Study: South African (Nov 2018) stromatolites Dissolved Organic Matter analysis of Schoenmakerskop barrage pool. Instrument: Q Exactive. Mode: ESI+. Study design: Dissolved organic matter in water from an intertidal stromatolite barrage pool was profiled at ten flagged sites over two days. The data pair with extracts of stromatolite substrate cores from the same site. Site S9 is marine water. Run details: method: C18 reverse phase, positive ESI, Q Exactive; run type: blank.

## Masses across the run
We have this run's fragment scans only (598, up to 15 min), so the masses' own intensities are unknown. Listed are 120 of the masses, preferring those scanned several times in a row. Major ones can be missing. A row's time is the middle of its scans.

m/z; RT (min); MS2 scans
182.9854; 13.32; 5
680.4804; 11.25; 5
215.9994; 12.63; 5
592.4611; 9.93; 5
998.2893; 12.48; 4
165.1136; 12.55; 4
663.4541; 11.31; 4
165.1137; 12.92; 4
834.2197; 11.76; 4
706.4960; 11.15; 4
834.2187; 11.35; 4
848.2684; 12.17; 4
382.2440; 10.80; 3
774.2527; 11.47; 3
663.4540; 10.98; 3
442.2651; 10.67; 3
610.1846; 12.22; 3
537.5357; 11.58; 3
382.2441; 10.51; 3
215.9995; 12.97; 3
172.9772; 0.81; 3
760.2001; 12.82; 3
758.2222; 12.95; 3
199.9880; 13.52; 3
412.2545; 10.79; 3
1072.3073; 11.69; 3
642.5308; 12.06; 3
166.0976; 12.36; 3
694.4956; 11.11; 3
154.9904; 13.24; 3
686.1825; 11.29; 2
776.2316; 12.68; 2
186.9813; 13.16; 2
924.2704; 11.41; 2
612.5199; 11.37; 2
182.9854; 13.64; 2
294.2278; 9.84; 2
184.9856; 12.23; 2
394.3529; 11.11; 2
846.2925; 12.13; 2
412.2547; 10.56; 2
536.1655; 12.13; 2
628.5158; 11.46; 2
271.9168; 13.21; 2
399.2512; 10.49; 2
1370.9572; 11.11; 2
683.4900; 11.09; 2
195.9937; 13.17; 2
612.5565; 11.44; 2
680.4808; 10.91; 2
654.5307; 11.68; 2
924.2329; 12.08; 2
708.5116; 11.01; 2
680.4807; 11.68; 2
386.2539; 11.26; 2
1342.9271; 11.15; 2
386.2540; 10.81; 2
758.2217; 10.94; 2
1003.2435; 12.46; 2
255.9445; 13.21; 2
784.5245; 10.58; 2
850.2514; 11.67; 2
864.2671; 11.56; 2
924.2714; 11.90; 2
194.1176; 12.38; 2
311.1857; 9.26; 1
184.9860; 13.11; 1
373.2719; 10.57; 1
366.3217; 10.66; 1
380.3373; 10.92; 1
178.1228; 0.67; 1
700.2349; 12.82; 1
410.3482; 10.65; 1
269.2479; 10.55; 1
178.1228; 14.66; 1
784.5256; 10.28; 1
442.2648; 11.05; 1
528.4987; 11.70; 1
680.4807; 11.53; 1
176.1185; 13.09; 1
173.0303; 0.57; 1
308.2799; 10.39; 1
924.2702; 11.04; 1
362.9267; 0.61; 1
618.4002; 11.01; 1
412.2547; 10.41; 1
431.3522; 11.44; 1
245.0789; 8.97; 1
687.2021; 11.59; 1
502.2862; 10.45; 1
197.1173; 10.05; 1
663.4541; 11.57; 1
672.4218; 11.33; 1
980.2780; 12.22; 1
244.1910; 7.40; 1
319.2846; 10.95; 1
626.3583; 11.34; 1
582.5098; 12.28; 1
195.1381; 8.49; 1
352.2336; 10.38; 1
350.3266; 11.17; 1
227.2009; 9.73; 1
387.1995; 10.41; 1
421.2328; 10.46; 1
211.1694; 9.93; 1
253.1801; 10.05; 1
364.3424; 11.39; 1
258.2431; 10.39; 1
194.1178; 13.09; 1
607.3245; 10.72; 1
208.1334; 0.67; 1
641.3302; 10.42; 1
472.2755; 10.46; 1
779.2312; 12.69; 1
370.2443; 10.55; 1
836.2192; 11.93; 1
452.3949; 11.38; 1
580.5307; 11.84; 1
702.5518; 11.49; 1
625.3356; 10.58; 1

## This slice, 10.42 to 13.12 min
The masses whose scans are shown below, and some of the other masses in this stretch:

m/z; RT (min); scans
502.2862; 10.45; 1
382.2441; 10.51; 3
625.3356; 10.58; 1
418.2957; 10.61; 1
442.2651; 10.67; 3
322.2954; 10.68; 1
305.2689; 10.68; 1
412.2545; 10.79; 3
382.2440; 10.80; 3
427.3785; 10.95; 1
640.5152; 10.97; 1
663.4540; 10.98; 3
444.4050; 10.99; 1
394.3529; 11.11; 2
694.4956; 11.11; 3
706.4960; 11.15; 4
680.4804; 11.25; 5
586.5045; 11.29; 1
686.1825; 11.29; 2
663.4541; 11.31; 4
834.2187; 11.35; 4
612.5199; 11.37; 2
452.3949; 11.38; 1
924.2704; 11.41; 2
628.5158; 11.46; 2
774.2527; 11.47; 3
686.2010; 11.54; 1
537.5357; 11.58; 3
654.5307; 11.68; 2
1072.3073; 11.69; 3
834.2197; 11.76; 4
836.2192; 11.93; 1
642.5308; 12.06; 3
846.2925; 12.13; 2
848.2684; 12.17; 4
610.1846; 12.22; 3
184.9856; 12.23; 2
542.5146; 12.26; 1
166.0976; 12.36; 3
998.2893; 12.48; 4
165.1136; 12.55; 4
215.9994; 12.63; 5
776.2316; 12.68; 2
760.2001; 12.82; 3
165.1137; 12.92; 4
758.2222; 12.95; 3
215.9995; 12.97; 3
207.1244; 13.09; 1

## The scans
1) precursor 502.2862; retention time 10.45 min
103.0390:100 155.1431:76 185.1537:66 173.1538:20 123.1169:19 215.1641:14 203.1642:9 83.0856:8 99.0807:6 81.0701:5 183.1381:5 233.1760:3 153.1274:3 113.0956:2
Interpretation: Ion C21H44NO12+, likely [M+NH4]+ of C21H40O12; structure open. (p = 0.89).
Assigned peaks:
  81.0701 C6H9+
  83.0856 C6H11+
  99.0807 C6H11O+
  103.0390 C4H7O3+
  123.1169 C9H15+
  155.1431 C10H19O+
  173.1538 C10H21O2+
  183.1381 C11H19O2+
  185.1537 C11H21O2+
  203.1642 C11H23O3+
  215.1641 C12H23O3+

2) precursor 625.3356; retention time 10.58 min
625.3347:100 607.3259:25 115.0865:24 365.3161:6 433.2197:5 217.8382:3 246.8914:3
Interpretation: Losses from the precursor: H2O to 607.3259. By mass alone: 115.0865 C5H11N2O+. Formula candidates: C35H46N4NaO5+, score 0.09. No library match.

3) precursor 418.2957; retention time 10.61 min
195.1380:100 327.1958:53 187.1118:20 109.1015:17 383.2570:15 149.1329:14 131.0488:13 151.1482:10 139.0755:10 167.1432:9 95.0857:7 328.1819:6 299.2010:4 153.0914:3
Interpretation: Ion C25H40NO4+, likely [M+NH4]+ of C25H36O4; structure open. (p = 0.92).
Assigned peaks:
  95.0857 C7H11+
  109.1015 C8H13+
  131.0488 C9H7O+
  139.0755 C8H11O2+
  149.1329 C11H17+
  151.1482 C11H19+
  167.1432 C11H19O+
  187.1118 C13H15O+
  195.1380 C12H19O2+
  383.2570 C25H35O3+

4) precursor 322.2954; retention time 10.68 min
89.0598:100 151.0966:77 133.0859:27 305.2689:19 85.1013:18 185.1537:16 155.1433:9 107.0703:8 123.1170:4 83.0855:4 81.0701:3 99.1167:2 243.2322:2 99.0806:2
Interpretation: [M+NH4]+ of C17H36O4; a weak lead is 2-[2-(2-undecoxyethoxy)ethoxy]ethanol, CCCCCCCCCCCOCCOCCOCCO or something close to it. (p = 0.69). Class: Organooxygen compounds.
Assigned peaks:
  85.1013 C6H13+
  107.0703 C4H11O3+
  123.1170 C9H15+
  151.0966 C6H15O4+
  155.1433 C10H19O+
  305.2689 C17H37O4+

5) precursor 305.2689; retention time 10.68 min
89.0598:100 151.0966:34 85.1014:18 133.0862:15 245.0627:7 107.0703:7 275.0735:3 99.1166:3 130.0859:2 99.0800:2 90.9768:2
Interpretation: Appears at about the same time as scan 4, and together they fit one molecule, C17H36O4, as [M+NH4]+ there and [M+H]+ here. That would make the ion C17H37O4+.
Assigned peaks:
  85.1014 C6H13+
  107.0703 C4H11O3+
  151.0966 C6H15O4+

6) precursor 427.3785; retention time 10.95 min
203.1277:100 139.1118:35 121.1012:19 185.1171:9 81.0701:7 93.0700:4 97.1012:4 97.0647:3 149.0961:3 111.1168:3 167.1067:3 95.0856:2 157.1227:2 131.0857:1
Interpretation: Ion C26H51O4+, likely [M+H]+ of C26H50O4; structure open. (p = 0.99). Class: Fatty Acyls.
Ranked candidates for C26H50O4 [M+H]+:
  bis (2ethylhexyl) sebacate, CCCCC(CC)COC(=O)CCCCCCCCC(=O)OCC(CC)CCCC: 0.23
  Dioctyl sebacate, CCCCCCCCOC(=O)CCCCCCCCC(=O)OCCCCCCCC: 0.09
  10-O-(2-ethylhexyl) 1-O-octyl decanedioate, CCCCCCCCOC(=O)CCCCCCCCC(=O)OCC(CC)CCCC: 0.05
  bis(6-methylheptyl) decanedioate, CC(C)CCCCCOC(=O)CCCCCCCCC(=O)OCCCCCC(C)C: 0.04
  other: 0.59
Assigned peaks:
  81.0701 C6H9+
  93.0700 C7H9+
  97.1012 C7H13+
  121.1012 C9H13+
  139.1118 C9H15O+
  185.1171 C10H17O3+
  203.1277 C10H19O4+

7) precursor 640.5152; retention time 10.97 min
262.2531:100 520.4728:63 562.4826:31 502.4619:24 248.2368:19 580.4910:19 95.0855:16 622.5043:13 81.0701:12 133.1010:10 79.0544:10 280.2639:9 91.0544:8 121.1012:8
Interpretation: Ion C37H70NO7+, likely [M+H]+ of C37H69NO7; structure open. (p = 0.93).
Assigned peaks:
  79.0544 C6H7+
  81.0701 C6H9+
  91.0544 C7H7+
  95.0855 C7H11+
  121.1012 C9H13+
  133.1010 C10H13+
  248.2368 C17H30N+
  262.2531 C18H32N+
  280.2639 C18H34NO+
  502.4619 C33H60NO2+
  520.4728 C33H62NO3+
  562.4826 C35H64NO4+
  622.5043 C37H68NO6+

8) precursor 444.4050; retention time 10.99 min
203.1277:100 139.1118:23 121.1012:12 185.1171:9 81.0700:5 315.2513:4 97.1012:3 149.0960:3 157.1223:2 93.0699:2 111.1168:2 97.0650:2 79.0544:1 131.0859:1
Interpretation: Comes out with scan 6, and the two masses fit one molecule, C26H50O4, as [M+H]+ there and [M+NH4]+ here. That would make the ion C26H54NO4+.
Assigned peaks:
  81.0700 C6H9+
  121.1012 C9H13+
  139.1118 C9H15O+
  185.1171 C10H17O3+
  203.1277 C10H19O4+

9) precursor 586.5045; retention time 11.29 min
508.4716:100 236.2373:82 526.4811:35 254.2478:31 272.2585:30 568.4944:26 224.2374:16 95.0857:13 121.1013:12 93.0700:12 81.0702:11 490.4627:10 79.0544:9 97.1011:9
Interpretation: Ion C34H68NO6+, likely [M+H]+ of C34H67NO6; structure open. (p = 0.86).
Assigned peaks:
  79.0544 C6H7+
  81.0702 C6H9+
  93.0700 C7H9+
  95.0857 C7H11+
  97.1011 C7H13+
  121.1013 C9H13+
  224.2374 C15H30N+
  236.2373 C16H30N+
  254.2478 C16H32NO+
  272.2585 C16H34NO2+
  490.4627 C32H60NO2+
  508.4716 C32H62NO3+
  526.4811 C32H64NO4+
  568.4944 C34H66NO5+

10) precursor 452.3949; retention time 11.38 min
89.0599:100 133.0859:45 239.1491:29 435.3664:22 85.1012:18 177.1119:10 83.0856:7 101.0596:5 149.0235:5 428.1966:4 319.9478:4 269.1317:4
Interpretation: Ion C24H54NO6+, likely [M+NH4]+ of C24H50O6; structure open. (p = 0.96). Class: Organooxygen compounds.
Ranked candidates for C24H50O6 [M+NH4]+:
  CCCCCCCCCCCCCCOCCOCCOCCOCCOCCO: 0.54
  other: 0.46
Assigned peaks:
  83.0856 C6H11+
  85.1012 C6H13+
  101.0596 C5H9O2+
  239.1491 C10H23O6+

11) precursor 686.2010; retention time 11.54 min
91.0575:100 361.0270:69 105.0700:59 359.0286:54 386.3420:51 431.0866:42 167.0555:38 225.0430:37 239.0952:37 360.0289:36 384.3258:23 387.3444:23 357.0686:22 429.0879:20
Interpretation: By mass alone: 105.0700 C8H9+. Formula: undetermined. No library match.

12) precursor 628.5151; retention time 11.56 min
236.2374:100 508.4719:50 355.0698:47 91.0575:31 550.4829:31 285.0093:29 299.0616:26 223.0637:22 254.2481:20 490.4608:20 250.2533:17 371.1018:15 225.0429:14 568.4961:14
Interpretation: Ion formula probably C36H70NO7+. (p = 0.81).
Assigned peaks:
  236.2374 C16H30N+
  250.2533 C17H32N+
  254.2481 C16H32NO+
  490.4608 C32H60NO2+
  508.4719 C32H62NO3+
  550.4829 C34H64NO4+
  568.4961 C34H66NO5+

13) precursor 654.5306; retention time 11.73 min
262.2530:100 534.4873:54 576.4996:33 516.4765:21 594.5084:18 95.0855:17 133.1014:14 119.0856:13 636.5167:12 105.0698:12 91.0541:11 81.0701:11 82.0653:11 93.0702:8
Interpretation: Ion C38H72NO7+, likely [M+H]+ of C38H71NO7; structure open. (p = 0.98).
Assigned peaks:
  81.0701 C6H9+
  82.0653 C5H8N+
  91.0541 C7H7+
  93.0702 C7H9+
  95.0855 C7H11+
  105.0698 C8H9+
  119.0856 C9H11+
  133.1014 C10H13+
  262.2530 C18H32N+
  516.4765 C34H62NO2+
  534.4873 C34H64NO3+
  576.4996 C36H66NO4+
  594.5084 C36H68NO5+

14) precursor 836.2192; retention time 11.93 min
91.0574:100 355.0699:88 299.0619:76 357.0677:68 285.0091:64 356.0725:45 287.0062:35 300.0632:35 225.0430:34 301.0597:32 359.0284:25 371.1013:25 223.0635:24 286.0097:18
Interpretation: Likely siloxane background ion. (p = 0.95)

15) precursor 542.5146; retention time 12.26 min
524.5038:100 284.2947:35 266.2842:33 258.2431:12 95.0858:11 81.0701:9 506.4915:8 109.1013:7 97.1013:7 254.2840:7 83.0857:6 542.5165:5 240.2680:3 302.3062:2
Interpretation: Ion C33H68NO4+, likely [M+H]+ of C33H67NO4; structure open. (p = 0.99). Class: Sphingolipids.
Assigned peaks:
  81.0701 C6H9+
  83.0857 C6H11+
  95.0858 C7H11+
  97.1013 C7H13+
  109.1013 C8H13+
  254.2840 C17H36N+
  258.2431 C15H32NO2+
  266.2842 C18H36N+
  284.2947 C18H38NO+
  506.4915 C33H64NO2+
  524.5038 C33H66NO3+
  542.5165 C33H68NO4+ precursor

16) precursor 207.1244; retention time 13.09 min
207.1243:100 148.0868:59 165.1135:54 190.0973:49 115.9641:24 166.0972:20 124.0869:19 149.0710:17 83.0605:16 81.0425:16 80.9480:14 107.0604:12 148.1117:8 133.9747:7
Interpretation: Ion formula C10H15N4O+; adduct and structure open. (p = 1.00).
Assigned peaks:
  83.0605 C4H7N2+
  107.0604 C6H7N2+
  124.0869 C6H10N3+
  148.0868 C8H10N3+
  149.0710 C8H9N2O+
  165.1135 C8H13N4+
  166.0972 C8H12N3O+
  190.0973 C10H12N3O+
  207.1243 C10H15N4O+ precursor

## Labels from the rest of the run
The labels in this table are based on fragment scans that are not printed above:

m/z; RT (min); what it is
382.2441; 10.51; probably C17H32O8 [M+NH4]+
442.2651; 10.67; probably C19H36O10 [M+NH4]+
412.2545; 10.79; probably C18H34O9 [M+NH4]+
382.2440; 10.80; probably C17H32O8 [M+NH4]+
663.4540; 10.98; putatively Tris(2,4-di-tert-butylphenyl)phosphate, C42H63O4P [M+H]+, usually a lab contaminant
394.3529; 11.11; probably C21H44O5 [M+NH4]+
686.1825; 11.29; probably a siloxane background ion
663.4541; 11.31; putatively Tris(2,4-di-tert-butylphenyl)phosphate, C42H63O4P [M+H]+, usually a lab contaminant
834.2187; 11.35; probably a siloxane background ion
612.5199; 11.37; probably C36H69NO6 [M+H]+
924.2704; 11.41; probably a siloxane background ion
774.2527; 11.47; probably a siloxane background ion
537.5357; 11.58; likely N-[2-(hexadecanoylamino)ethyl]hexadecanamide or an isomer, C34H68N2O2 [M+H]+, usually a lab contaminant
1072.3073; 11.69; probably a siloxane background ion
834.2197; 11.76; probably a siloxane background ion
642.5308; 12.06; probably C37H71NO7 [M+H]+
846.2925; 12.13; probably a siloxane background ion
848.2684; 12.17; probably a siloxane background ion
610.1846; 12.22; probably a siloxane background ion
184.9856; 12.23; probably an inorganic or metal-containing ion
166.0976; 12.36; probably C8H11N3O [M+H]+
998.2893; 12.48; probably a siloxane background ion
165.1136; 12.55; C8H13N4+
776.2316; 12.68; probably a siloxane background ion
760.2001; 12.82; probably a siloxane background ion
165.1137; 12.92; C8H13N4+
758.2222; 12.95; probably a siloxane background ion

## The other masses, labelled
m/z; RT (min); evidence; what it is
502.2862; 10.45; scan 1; probably C21H40O12 [M+NH4]+
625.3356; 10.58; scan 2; unknown
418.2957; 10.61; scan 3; probably C25H36O4 [M+NH4]+
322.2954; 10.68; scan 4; tentatively 2-[2-(2-undecoxyethoxy)ethoxy]ethanol or an isomer, C17H36O4 [M+NH4]+, usually a lab contaminant
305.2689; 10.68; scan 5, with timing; probably [M+H]+ of the molecule that gives 322.2954 (tentatively 2-[2-(2-undecoxyethoxy)ethoxy]ethanol or an isomer), usually a lab contaminant
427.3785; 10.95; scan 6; probably C26H50O4 [M+H]+
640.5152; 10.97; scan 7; probably C37H69NO7 [M+H]+
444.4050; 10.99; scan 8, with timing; probably [M+NH4]+ of the molecule that gives 427.3785 (C26H50O4)
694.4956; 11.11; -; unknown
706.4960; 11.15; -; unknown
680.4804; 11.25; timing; probably [M+NH4]+ of the molecule that gives 663.4541 (putatively Tris(2,4-di-tert-butylphenyl)phosphate), usually a lab contaminant
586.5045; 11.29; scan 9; probably C34H67NO6 [M+H]+
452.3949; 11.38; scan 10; probably C24H50O6 [M+NH4]+
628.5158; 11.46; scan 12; tentatively C36H70NO7+
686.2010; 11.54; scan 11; unknown
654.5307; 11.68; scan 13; probably C38H71NO7 [M+H]+
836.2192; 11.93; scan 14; probably a siloxane background ion
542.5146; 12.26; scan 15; probably C33H67NO4 [M+H]+
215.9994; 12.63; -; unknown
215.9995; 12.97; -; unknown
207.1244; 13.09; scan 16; C10H15N4O+

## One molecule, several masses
- At 10.68 min, 2 masses probably come from one molecule, tentatively 2-[2-(2-undecoxyethoxy)ethoxy]ethanol or an isomer (C17H36O4), usually a lab contaminant: 322.2954 [M+NH4]+ and 305.2689 [M+H]+.
- At 10.95 min, 2 masses probably come from one molecule, C26H50O4: 427.3785 [M+H]+ and 444.4050 [M+NH4]+.
- At 11.31 min, 2 masses probably come from one molecule, putatively Tris(2,4-di-tert-butylphenyl)phosphate (C42H63O4P), usually a lab contaminant: 663.4541 [M+H]+ and 680.4804 [M+NH4]+.